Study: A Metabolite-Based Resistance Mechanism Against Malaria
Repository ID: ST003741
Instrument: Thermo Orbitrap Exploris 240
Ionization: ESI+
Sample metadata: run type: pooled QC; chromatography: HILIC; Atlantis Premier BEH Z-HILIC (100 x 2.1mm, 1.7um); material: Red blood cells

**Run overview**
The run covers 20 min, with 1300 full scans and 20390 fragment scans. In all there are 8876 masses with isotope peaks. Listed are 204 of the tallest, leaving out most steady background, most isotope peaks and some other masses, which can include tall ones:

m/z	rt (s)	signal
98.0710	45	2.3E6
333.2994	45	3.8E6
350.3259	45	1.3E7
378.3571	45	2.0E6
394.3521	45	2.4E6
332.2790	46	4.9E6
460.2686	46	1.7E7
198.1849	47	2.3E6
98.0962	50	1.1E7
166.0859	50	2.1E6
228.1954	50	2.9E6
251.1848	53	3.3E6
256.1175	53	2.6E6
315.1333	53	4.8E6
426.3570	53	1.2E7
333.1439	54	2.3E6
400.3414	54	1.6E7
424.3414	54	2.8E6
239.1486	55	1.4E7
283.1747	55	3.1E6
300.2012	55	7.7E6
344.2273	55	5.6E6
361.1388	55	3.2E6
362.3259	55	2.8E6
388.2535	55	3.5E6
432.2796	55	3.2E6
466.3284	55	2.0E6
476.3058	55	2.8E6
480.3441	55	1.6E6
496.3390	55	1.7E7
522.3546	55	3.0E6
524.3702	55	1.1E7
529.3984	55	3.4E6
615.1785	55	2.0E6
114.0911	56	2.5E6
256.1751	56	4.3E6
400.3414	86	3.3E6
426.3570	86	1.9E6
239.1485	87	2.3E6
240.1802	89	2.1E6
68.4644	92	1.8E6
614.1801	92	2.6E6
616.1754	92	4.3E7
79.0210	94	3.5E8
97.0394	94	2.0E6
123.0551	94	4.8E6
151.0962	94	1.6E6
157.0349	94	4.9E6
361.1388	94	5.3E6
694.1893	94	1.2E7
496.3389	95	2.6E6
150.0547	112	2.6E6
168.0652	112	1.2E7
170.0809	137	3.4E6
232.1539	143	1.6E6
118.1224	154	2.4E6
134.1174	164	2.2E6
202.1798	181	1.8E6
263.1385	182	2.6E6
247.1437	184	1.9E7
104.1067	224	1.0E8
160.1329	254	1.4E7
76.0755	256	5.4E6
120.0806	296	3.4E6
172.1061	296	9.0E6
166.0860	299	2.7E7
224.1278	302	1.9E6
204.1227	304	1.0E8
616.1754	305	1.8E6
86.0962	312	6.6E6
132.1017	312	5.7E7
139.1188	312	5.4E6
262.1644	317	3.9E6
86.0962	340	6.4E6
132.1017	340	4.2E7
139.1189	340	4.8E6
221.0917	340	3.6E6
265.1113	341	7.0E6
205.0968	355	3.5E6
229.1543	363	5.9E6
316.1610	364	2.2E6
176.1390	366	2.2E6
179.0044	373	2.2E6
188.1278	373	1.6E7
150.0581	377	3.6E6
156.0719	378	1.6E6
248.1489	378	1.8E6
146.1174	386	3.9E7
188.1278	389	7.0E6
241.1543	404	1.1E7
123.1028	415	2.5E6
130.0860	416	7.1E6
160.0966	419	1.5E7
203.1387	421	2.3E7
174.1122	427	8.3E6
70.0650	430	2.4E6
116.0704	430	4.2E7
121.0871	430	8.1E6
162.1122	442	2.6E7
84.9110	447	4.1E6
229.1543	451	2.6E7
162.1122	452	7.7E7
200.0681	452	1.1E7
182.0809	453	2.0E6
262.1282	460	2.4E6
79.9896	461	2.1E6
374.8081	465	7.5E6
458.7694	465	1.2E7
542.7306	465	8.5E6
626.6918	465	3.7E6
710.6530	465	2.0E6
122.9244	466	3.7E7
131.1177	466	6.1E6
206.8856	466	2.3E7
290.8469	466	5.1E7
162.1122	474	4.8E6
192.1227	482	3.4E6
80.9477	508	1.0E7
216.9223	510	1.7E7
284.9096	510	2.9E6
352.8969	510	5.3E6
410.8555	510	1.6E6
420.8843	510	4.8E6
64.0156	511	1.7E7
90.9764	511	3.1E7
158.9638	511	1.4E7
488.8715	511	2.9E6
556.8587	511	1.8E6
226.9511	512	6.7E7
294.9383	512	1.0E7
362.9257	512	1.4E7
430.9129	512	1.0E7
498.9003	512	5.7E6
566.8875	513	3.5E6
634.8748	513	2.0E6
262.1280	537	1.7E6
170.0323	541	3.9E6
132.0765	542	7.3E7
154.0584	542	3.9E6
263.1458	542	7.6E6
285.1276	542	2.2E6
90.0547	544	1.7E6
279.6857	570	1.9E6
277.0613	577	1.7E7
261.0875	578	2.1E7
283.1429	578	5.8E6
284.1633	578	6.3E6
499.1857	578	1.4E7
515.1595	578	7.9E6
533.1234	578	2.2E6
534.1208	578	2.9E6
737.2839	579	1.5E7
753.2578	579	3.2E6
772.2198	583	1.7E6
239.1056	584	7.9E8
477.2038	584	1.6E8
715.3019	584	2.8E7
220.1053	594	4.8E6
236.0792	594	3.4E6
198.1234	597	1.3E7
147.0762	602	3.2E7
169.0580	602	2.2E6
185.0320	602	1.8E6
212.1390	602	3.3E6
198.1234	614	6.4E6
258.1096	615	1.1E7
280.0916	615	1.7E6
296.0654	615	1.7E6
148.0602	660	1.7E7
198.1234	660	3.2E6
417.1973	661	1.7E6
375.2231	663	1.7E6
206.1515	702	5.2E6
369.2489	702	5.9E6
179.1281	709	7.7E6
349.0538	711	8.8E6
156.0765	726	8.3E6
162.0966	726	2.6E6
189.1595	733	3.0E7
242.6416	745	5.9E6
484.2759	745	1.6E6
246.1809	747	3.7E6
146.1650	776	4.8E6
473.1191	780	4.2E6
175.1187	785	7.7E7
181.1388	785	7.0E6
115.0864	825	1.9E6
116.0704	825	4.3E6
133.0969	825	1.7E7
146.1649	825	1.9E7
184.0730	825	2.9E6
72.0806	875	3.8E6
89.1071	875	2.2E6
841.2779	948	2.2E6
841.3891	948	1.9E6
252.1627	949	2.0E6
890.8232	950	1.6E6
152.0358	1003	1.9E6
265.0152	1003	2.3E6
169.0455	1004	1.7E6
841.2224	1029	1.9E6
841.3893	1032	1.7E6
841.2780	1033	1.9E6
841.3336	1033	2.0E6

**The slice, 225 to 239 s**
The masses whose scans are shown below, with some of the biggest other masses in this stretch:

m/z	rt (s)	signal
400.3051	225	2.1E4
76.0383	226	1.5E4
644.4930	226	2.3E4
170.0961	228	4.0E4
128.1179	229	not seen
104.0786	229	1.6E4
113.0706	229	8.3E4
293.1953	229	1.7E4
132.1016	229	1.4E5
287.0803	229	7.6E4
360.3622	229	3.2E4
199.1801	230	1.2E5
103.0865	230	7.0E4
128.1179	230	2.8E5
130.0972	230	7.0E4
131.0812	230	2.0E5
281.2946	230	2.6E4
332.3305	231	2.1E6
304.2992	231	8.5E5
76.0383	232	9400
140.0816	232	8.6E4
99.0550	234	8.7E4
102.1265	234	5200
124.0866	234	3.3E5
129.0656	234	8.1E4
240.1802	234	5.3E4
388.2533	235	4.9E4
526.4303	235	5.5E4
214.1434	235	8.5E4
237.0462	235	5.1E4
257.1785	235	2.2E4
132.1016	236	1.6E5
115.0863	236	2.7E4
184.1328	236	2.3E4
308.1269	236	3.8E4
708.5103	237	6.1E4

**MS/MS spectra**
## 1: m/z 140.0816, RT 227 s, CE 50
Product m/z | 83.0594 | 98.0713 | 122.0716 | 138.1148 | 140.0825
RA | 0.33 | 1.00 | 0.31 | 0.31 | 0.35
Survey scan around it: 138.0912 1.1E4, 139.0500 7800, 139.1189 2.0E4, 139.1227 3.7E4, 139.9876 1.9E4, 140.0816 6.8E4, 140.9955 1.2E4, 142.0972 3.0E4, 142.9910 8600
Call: Ion C6H10N3O+, likely [M+H]+ of C6H9N3O; structure open. Estimated probability 0.91.
Candidates for C6H9N3O [M+H]+, with the chance of each: 4-Amino-5-hydroxymethyl-2-methylpyrimidine, Cc1ncc(CO)c(=N)[nH]1 0.33 | other 0.67
Peak assignments: 140.0825 C6H10N3O+ (precursor) | 122.0716 C6H8N3+ | 98.0713 C4H8N3+ | 83.0594 C4H7N2+

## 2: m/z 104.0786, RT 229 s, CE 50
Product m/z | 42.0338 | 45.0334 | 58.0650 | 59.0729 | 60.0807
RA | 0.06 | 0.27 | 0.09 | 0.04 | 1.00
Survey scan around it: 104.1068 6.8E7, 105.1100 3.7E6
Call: No confident match or formula. The spectrum may be mixed.

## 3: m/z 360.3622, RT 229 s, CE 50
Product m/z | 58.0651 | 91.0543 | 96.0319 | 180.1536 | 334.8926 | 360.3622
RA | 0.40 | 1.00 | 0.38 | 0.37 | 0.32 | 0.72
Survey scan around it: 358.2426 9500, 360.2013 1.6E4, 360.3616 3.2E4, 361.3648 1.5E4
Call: [M]+ of C25H46N; probably Cetalkonium, CCCCCCCCCCCCCCCC[N+](C)(C)Cc1ccccc1 or a near isomer. Estimated probability 0.90. Class: Benzene and substituted derivatives.
Candidates for C25H46N [M]+, with the chance of each: Cetalkonium, CCCCCCCCCCCCCCCC[N+](C)(C)Cc1ccccc1 0.49 | other 0.51
Peak assignments: 360.3622 C25H46N+ (precursor) | 91.0543 C7H7+ | 58.0651 C3H8N+

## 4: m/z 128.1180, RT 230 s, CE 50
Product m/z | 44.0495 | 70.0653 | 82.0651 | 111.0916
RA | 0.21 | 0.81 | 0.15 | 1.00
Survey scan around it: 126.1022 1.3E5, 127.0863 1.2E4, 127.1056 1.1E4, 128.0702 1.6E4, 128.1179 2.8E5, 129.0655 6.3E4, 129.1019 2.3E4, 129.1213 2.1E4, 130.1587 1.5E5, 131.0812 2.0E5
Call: The ion is C6H14N3+. Estimated probability 1.00.
Peak assignments: 111.0916 C6H11N2+ | 82.0651 C5H8N+ | 70.0653 C4H8N+ | 44.0495 C2H6N+

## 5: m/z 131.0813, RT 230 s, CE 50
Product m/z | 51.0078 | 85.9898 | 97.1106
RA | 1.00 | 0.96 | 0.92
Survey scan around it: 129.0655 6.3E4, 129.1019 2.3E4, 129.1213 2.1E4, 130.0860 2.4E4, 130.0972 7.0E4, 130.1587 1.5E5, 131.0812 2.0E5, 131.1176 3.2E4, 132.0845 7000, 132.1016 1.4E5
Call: Tentative composition C5H11N2O2+. A better scan would help confirm this.

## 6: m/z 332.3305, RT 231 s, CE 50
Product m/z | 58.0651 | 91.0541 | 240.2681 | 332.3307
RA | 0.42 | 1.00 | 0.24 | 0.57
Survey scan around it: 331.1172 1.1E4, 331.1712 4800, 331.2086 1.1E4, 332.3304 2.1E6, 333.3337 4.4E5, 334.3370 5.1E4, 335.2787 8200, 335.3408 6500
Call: [M]+ of C23H42N: Benzyl-dimethyl-tetradecylammonium, CCCCCCCCCCCCCC[N+](C)(C)Cc1ccccc1, or an isomer much like it. Estimated probability 0.97. Class: Benzene and substituted derivatives.
Peak assignments: 332.3307 C23H42N+ (precursor) | 240.2681 C16H34N+ | 91.0541 C7H7+ | 58.0651 C3H8N+

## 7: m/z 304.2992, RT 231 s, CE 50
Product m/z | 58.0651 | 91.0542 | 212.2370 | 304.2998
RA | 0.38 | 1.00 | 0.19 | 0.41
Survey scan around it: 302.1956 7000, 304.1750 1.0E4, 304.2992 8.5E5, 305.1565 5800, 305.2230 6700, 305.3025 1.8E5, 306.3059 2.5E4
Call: [M]+ of C21H38N: Benzododecinium, CCCCCCCCCCCC[N+](C)(C)Cc1ccccc1, or an isomer much like it. Estimated probability 0.97. Class: Benzene and substituted derivatives.
Peak assignments: 304.2998 C21H38N+ (precursor) | 212.2370 C14H30N+ | 91.0542 C7H7+ | 58.0651 C3H8N+

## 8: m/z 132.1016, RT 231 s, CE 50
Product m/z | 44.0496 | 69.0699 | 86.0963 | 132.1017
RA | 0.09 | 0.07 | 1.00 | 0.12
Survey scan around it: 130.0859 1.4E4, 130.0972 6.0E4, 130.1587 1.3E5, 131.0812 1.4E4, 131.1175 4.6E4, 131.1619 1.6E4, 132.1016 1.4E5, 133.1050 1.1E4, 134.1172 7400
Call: [M+H]+ of C6H13NO2; probably Leucine, CC(C)CC(N)C(=O)O or a near isomer. Estimated probability 0.82. Class: Carboxylic acids and derivatives.
Peak assignments: 132.1017 C6H14NO2+ (precursor) | 86.0963 C5H12N+ | 69.0699 C5H9+ | 44.0496 C2H6N+

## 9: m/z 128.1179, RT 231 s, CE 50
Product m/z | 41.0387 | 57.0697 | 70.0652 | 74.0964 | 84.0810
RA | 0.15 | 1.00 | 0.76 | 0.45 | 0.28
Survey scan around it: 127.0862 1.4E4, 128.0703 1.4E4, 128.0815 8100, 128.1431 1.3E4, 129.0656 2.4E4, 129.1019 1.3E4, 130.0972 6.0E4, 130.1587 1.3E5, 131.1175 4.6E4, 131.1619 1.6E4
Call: Ion C6H14N3+, likely [M+H]+ of C6H13N3; structure open. Estimated probability 0.91.
Peak assignments: 84.0810 C5H10N+ | 74.0964 C4H12N+ | 70.0652 C4H8N+ | 57.0697 C4H9+ | 41.0387 C3H5+

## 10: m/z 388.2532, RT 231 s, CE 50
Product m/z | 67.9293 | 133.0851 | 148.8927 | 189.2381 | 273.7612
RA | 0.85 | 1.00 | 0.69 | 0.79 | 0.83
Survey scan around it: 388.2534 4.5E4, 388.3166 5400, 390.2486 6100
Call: Tentatively Octaethylene glycol, OCCOCCOCCOCCOCCOCCOCCOCCO (C16H34O9, [M+NH4]+). Some main peaks are unassigned, so the spectrum may be mixed.

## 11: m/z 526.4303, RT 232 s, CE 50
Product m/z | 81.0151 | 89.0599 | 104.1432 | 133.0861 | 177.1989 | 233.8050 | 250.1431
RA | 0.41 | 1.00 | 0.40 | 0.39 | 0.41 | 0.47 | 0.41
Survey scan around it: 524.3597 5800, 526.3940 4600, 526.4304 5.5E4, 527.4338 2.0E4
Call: Tentative composition C27H60NO8+. A better scan would help confirm this.

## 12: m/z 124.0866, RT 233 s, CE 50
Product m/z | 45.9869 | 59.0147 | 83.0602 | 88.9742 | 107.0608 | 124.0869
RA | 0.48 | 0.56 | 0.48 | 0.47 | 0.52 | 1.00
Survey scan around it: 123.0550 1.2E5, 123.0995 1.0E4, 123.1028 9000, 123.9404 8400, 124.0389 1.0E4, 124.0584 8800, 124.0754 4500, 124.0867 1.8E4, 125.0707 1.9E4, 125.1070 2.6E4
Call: The ion is C6H10N3+. The spectrum may be mixed.

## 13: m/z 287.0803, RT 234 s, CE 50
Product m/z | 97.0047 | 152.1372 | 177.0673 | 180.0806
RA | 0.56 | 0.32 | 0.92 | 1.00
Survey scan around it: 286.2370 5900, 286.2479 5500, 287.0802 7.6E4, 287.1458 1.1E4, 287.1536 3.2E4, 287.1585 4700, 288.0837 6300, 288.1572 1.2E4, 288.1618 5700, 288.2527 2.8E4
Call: Tentative composition C9H21O6P2+. A better scan would help confirm this. Estimated probability 0.81.
Peak assignments: 177.0673 C7H14O3P+ | 97.0047 CH6O3P+

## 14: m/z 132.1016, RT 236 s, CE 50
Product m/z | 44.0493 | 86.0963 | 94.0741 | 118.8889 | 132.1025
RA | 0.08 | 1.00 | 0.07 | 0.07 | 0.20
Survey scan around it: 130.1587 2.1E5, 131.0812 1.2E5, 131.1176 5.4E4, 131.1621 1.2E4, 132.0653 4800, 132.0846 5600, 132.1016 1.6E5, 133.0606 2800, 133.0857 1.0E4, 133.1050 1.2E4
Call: Ion C6H14NO2+, likely [M+H]+ of C6H13NO2; structure open. Estimated probability 0.88. Class: Carboxylic acids and derivatives.
Candidates for C6H13NO2 [M+H]+, with the chance of each: Leucine, CC(C)CC(N)C(=O)O 0.24 | other 0.76
Peak assignments: 132.1025 C6H14NO2+ (precursor) | 86.0963 C5H12N+ | 44.0493 C2H6N+

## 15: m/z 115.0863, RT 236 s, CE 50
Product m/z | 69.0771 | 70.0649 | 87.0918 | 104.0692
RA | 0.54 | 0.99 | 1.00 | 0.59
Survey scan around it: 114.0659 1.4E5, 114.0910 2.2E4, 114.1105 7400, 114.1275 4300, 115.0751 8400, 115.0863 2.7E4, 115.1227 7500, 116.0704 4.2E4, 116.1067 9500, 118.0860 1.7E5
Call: Ion C5H11N2O+, likely [M+H]+ of C5H10N2O; structure open. Estimated probability 0.85. Class: Carboxylic acids and derivatives.
Candidates for C5H10N2O [M+H]+, with the chance of each: 3-aminopiperidin-2-one, NC1CCCNC1=O 0.28 | other 0.72
Peak assignments: 87.0918 C4H11N2+ | 70.0649 C4H8N+

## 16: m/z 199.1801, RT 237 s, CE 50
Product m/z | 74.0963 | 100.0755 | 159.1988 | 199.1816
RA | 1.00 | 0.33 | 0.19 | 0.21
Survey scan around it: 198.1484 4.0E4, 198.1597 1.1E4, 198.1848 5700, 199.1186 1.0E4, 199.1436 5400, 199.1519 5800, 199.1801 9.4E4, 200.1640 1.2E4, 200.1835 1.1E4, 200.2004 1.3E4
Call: Ion C11H23N2O+, likely [M+H]+ of C11H22N2O; structure open. Estimated probability 0.88. Class: Organic carbonic acids and derivatives.
Candidates for C11H22N2O [M+H]+, with the chance of each: 3-cyclohexyl-1,1-diethylurea, CCN(CC)C(=O)NC1CCCCC1 0.40 | other 0.60
Peak assignments: 199.1816 C11H23N2O+ (precursor) | 100.0755 C5H10NO+ | 74.0963 C4H12N+

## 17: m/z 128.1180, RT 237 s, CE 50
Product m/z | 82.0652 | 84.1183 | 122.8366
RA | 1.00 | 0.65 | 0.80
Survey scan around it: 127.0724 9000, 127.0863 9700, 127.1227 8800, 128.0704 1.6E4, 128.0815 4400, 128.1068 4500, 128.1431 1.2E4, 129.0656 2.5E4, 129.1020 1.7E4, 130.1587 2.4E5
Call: Ion C6H14N3+, likely [M+H]+ of C6H13N3; structure open.

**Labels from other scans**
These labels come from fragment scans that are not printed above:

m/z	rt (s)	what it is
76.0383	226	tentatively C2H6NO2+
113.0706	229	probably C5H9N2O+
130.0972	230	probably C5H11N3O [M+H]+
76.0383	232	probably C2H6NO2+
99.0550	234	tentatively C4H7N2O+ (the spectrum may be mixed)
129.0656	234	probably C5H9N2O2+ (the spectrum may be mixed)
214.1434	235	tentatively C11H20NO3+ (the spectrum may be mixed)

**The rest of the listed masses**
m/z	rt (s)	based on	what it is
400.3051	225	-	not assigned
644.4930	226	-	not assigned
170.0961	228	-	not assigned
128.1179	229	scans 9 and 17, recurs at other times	probably C6H13N3 [M+H]+ (not in the survey scan, so doubtful) (perhaps background, or a peak's tail)
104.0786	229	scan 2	not assigned
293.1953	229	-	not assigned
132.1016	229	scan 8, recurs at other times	likely Leucine or an isomer, C6H13NO2 [M+H]+ (perhaps background, or a peak's tail)
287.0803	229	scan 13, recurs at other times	tentatively C9H21O6P2+ (perhaps background, or a peak's tail)
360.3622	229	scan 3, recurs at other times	likely Cetalkonium or an isomer, C25H46N [M]+, usually a lab contaminant (perhaps background, or a peak's tail)
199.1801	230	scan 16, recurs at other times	probably C11H22N2O [M+H]+ (perhaps background, or a peak's tail)
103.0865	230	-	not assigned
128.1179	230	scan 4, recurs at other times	C6H14N3+ (perhaps background, or a peak's tail)
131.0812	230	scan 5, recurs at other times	tentatively C5H11N2O2+ (perhaps background, or a peak's tail)
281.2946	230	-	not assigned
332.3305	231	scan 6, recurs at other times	Benzyl-dimethyl-tetradecylammonium or an isomer, C23H42N [M]+, usually a lab contaminant (perhaps background, or a peak's tail)
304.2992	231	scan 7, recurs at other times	Benzododecinium or an isomer, C21H38N [M]+, usually a lab contaminant (perhaps background, or a peak's tail)
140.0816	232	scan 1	probably C6H9N3O [M+H]+
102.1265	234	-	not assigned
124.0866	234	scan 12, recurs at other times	probably C6H10N3+ (the spectrum may be mixed) (perhaps background, or a peak's tail)
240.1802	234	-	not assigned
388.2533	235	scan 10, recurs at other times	tentatively Octaethylene glycol, C16H34O9 [M+NH4]+ (the spectrum may be mixed), usually a lab contaminant (perhaps background, or a peak's tail)
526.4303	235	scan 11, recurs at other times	tentatively C27H60NO8+ (perhaps background, or a peak's tail)
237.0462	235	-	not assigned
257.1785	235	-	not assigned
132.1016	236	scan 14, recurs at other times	probably C6H13NO2 [M+H]+ (perhaps background, or a peak's tail)
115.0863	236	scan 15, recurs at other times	probably C5H10N2O [M+H]+ (perhaps background, or a peak's tail)
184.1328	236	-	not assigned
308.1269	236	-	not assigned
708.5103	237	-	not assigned